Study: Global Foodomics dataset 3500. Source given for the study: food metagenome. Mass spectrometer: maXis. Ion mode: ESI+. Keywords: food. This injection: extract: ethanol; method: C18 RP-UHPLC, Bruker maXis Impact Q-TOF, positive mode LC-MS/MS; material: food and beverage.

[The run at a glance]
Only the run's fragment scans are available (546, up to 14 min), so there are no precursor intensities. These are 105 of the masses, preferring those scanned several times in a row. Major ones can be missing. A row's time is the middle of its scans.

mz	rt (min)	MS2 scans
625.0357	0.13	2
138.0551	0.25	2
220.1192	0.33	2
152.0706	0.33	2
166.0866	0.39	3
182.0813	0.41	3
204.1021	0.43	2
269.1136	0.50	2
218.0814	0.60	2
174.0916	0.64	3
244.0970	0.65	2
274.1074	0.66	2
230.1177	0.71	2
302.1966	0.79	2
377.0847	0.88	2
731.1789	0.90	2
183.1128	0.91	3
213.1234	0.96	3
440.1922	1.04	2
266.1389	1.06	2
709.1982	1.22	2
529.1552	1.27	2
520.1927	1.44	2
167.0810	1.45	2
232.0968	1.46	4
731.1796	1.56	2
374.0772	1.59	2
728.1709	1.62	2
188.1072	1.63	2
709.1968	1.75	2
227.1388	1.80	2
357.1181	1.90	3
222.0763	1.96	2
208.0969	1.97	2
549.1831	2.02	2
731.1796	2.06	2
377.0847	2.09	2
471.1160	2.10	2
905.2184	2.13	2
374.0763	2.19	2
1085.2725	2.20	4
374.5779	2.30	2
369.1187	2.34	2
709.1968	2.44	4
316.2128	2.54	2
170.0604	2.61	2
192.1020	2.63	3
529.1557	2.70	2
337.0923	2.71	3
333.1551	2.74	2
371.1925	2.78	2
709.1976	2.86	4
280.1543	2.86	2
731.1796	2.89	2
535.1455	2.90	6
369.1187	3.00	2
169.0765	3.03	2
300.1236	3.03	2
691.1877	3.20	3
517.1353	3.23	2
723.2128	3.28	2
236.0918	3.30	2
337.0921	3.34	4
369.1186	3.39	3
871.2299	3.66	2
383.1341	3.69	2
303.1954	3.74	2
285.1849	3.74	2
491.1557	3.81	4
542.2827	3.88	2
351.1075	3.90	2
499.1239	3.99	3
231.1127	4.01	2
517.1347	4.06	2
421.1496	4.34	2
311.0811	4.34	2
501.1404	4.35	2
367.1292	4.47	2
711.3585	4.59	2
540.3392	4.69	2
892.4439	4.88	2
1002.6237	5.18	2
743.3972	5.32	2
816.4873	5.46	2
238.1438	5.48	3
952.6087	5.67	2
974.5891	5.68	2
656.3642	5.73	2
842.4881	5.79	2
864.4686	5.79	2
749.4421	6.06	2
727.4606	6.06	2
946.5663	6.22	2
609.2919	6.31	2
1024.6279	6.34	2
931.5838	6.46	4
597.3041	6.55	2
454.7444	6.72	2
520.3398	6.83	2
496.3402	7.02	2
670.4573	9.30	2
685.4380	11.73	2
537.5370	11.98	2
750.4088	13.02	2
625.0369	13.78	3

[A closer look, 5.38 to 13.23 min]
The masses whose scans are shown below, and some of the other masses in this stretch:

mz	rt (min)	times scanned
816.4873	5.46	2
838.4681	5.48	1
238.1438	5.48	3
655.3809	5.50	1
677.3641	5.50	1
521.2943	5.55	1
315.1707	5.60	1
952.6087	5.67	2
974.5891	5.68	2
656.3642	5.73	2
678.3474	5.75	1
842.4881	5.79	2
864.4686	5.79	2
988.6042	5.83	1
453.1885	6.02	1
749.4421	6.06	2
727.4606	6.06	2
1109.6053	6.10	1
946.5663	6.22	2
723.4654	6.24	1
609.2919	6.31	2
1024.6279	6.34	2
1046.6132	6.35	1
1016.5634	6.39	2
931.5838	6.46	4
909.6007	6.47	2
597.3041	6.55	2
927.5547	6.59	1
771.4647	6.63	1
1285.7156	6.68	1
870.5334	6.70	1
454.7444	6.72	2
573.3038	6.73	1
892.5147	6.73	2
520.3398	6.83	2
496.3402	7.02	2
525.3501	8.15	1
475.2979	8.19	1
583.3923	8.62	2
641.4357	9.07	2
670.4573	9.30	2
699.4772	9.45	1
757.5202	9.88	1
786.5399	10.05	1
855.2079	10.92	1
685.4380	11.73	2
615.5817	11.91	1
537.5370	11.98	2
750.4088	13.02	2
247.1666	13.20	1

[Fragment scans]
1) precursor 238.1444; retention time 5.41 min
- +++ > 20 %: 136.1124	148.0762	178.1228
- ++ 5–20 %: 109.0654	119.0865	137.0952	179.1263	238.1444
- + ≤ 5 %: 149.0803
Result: Ion C13H20NO3+, likely [M+H]+ of C13H19NO3; structure open.
Fragment ions:
- 238.1444: C13H20NO3+ precursor
- 178.1228: C11H16NO+
- 148.0762: C9H10NO+
- 136.1124: C9H14N+
- 119.0865: C9H11+
- 109.0654: C7H9O+

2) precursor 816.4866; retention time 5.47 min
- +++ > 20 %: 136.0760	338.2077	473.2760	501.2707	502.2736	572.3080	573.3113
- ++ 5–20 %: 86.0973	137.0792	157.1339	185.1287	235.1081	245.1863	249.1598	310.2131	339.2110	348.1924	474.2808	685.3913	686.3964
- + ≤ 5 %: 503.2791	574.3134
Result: Ion C41H66N7O10+, likely [M+H]+ of C41H65N7O10; structure open.
Fragment ions:
- 685.3913: C35H53N6O8+
- 572.3080: C29H42N5O7+
- 348.1924: C18H26N3O4+
- 338.2077: C17H28N3O4+
- 310.2131: C16H28N3O3+
- 249.1598: C14H21N2O2+
- 245.1863: C12H25N2O3+
- 235.1081: C12H15N2O3+
- 185.1287: C9H17N2O2+
- 157.1339: C8H17N2O+
- 136.0760: C8H10NO+
- 86.0973: C5H12N+

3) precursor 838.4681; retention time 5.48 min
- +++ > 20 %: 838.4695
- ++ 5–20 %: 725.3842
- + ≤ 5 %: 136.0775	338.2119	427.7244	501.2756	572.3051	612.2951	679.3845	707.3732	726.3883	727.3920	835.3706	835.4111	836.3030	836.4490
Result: Comes out with scan 2, and together they fit one molecule, C41H65N7O10, as [M+H]+ there and [M+Na]+ here. The ion is then C41H65N7NaO10+.
Fragment ions:
- 838.4695: C41H65N7NaO10+ precursor
- 725.3842: C35H54N6NaO9+
- 707.3732: C35H52N6NaO8+
- 612.2951: C34H44O10+•
- 501.2756: C31H37N2O4+
- 338.2119: C22H28NO2+

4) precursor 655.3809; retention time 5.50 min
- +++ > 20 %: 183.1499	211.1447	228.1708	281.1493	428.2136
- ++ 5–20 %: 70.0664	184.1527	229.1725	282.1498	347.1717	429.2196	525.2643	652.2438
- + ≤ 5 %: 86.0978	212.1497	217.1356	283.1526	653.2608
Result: Ion C34H51N6O7+, likely [M+H]+ of C34H50N6O7; structure open.
Fragment ions:
- 428.2136: C18H30N5O7+
- 347.1717: C17H23N4O4+
- 281.1493: C14H21N2O4+
- 228.1708: C11H22N3O2+
- 211.1447: C11H19N2O2+
- 183.1499: C10H19N2O+

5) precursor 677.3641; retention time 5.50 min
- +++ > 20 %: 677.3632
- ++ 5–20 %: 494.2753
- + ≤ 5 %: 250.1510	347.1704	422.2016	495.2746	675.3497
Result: Comes out with scan 4, and together they fit one molecule, C34H50N6O7, as [M+H]+ there and [M+Na]+ here. The ion is then C34H50N6NaO7+.
Fragment ions:
- 677.3632: C34H50N6NaO7+ precursor
- 494.2753: C25H37N5NaO4+
- 422.2016: C17H29N5NaO6+
- 347.1704: C15H24N4NaO4+
- 250.1510: C8H20N5O4+

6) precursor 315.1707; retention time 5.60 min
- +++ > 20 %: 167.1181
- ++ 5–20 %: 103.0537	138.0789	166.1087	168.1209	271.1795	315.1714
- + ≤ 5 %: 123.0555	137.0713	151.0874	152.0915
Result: Best ion formula, uncertain: C18H23N2O3+.
Fragment ions:
- 315.1714: C18H23N2O3+ precursor
- 167.1181: C9H15N2O+
- 151.0874: C8H11N2O+
- 138.0789: C7H10N2O+•
- 137.0713: C7H9N2O+
- 123.0555: C6H7N2O+
- 103.0537: C8H7+

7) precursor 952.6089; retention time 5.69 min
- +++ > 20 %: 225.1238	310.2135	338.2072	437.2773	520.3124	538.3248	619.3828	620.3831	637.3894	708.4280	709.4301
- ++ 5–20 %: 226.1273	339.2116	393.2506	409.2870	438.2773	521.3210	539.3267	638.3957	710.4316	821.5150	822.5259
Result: Best ion formula, uncertain: C46H82N9O12+.
Fragment ions:
- 637.3894: C26H53N8O10+
- 620.3831: C23H54N7O12+
- 409.2870: C26H37N2O2+
- 338.2072: C17H28N3O4+
- 310.2135: C16H28N3O3+
- 225.1238: C11H17N2O3+

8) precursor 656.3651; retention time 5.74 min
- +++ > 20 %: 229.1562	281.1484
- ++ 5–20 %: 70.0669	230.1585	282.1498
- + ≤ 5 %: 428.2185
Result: Best ion formula, uncertain: C34H50N5O8+.

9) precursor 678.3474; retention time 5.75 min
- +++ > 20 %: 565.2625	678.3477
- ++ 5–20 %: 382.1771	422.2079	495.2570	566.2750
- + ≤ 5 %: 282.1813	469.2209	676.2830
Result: Best ion formula, uncertain: C34H49N5NaO8+.
Fragment ions:
- 678.3477: C34H49N5NaO8+ precursor
- 565.2625: C28H38N4NaO7+
- 495.2570: C25H36N4NaO5+
- 422.2079: C24H28N3O4+
- 282.1813: C14H24N3O3+

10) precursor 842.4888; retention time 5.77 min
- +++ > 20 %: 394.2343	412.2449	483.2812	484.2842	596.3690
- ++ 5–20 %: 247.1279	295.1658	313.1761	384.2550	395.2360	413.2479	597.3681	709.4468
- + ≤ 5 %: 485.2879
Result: Best ion formula, uncertain: C39H68N7O13+.
Fragment ions:
- 597.3681: C35H51NO7+•
- 596.3690: C31H52N2O9+•
- 394.2343: C20H32N3O5+
- 384.2550: C24H34NO3+
- 313.1761: C15H25N2O5+
- 295.1658: C15H23N2O4+

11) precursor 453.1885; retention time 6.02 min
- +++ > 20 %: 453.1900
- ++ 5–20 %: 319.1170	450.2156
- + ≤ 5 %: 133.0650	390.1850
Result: The ion is C24H30NaO7+.

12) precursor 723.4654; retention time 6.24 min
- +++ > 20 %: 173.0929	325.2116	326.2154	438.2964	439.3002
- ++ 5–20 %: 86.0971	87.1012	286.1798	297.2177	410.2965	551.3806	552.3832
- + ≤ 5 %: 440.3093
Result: Ion C36H63N6O9+, likely [M+H]+ of C36H62N6O9; structure open.
Fragment ions:
- 551.3806: C29H51N4O6+
- 440.3093: C18H42N5O7+
- 438.2964: C23H40N3O5+
- 297.2177: C16H29N2O3+
- 286.1798: C18H24NO2+
- 173.0929: C7H13N2O3+
- 86.0971: C5H12N+

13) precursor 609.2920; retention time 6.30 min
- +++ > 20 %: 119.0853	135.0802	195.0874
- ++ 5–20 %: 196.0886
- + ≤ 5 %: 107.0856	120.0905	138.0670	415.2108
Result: Low-mass fragments fit 135.0802 C9H11O+, 119.0853 C9H11+.

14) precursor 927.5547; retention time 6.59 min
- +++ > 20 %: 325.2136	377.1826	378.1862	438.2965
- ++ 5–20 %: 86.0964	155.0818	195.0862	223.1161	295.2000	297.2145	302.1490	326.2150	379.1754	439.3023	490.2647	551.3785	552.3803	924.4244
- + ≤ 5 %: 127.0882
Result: Low-mass fragments fit 155.0818 C7H11N2O2+, 86.0964 C5H12N+.

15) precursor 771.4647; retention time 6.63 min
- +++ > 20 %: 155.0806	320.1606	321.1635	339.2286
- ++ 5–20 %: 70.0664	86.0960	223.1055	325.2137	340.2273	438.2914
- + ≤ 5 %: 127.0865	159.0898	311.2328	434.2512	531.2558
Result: Best ion formula, uncertain: C40H63N6O9+.
Fragment ions:
- 531.2558: C25H35N6O7+
- 434.2512: C19H36N3O8+
- 340.2273: C22H30NO2+
- 320.1606: C16H22N3O4+
- 311.2328: C17H31N2O3+
- 155.0806: C5H9N5O+•
- 127.0865: C6H11N2O+
- 86.0960: C5H12N+

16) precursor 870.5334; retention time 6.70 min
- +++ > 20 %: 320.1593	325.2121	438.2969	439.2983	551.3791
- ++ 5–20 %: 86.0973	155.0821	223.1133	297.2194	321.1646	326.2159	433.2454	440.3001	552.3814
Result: Best ion formula, uncertain: C45H72N7O10+.
Fragment ions:
- 325.2121: C17H29N2O4+
- 155.0821: C7H11N2O2+
- 86.0973: C5H12N+

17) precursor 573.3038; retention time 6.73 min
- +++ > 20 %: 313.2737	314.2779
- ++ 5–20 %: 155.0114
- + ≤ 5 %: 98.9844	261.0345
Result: Probably LPI 16:0, C25H49O12P, as [M+H]+.
Fragment ions:
- 313.2737: C19H37O3+
- 155.0114: C3H8O5P+
- 98.9844: H4O4P+

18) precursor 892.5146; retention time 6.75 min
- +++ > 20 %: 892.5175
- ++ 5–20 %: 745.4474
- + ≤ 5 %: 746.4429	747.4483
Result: Best ion formula, uncertain: C45H71N7NaO10+. A better scan would help confirm this.
Fragment ions:
- 892.5175: C45H71N7NaO10+ precursor
- 746.4429: C35H61N7NaO9+
- 745.4474: C36H62N6NaO9+

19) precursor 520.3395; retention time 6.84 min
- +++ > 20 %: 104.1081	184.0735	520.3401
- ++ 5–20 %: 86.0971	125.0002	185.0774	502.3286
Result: lysophosphatidylcholine; LPC 18:2; C26H50NO7P; [M+H]+.
Fragment ions:
- 520.3401: C26H51NO7P+ precursor
- 502.3286: C26H49NO6P+
- 184.0735: C5H15NO4P+
- 125.0002: C2H6O4P+
- 104.1081: C5H14NO+
- 86.0971: C5H12N+

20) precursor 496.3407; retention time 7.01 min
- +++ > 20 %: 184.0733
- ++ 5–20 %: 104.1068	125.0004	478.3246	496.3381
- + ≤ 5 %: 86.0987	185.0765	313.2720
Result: Fragments are those of a lysophosphatidylcholine. Mass fits LPC 16:0, C24H50NO7P, as [M+H]+.
Fragment ions:
- 496.3381: C24H51NO7P+ precursor
- 184.0733: C5H15NO4P+
- 125.0004: C2H6O4P+
- 104.1068: C5H14NO+

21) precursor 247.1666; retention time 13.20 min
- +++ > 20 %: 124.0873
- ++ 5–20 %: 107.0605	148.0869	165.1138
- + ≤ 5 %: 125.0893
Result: Best ion formula, uncertain: C12H19N6+.
Fragment ions:
- 165.1138: C8H13N4+
- 148.0869: C8H10N3+
- 124.0873: C6H10N3+
- 107.0605: C6H7N2+

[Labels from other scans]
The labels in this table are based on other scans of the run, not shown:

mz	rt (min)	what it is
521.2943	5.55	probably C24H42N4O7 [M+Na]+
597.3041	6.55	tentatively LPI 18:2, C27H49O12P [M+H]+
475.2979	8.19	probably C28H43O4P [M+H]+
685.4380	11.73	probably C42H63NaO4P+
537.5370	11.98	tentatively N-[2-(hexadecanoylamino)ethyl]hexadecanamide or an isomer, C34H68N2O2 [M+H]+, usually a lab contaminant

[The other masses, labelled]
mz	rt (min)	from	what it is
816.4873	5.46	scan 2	probably C41H65N7O10 [M+H]+
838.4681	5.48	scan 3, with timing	probably [M+Na]+ of the molecule that gives 816.4873 (C41H65N7O10)
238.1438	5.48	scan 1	probably C13H19NO3 [M+H]+
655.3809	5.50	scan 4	probably C34H50N6O7 [M+H]+
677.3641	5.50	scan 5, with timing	probably [M+Na]+ of the molecule that gives 655.3809 (C34H50N6O7)
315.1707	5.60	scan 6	tentatively C18H23N2O3+
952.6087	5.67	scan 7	tentatively C46H82N9O12+
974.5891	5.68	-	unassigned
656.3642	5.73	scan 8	tentatively C34H50N5O8+
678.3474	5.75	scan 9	tentatively C34H49N5NaO8+
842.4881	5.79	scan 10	tentatively C39H68N7O13+
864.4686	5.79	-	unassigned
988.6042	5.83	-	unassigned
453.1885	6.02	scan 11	probably C24H30NaO7+
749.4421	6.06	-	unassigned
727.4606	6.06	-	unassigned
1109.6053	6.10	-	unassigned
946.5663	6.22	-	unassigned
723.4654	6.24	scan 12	probably C36H62N6O9 [M+H]+
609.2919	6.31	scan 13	unassigned
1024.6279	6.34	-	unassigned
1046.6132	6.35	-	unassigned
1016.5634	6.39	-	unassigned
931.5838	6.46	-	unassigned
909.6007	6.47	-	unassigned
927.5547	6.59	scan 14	unassigned
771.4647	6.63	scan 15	tentatively C40H63N6O9+
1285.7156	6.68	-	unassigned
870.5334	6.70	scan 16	tentatively C45H72N7O10+
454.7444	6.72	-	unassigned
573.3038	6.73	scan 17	likely LPI 16:0, C25H49O12P [M+H]+
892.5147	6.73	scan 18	tentatively C45H71N7NaO10+
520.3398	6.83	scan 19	LPC 18:2, C26H50NO7P [M+H]+
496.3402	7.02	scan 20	LPC 16:0, C24H50NO7P [M+H]+
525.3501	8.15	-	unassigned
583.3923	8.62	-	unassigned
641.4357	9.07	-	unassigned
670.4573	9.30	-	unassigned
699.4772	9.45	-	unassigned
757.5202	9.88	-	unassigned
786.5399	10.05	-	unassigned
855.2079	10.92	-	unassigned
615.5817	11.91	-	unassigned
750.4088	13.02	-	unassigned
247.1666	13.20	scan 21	tentatively C12H19N6+

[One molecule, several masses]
- At 5.46 min, 2 masses probably come from one molecule, C41H65N7O10: 816.4873 [M+H]+ and 838.4681 [M+Na]+.
- At 5.50 min, 2 masses probably come from one molecule, C34H50N6O7: 655.3809 [M+H]+ and 677.3641 [M+Na]+.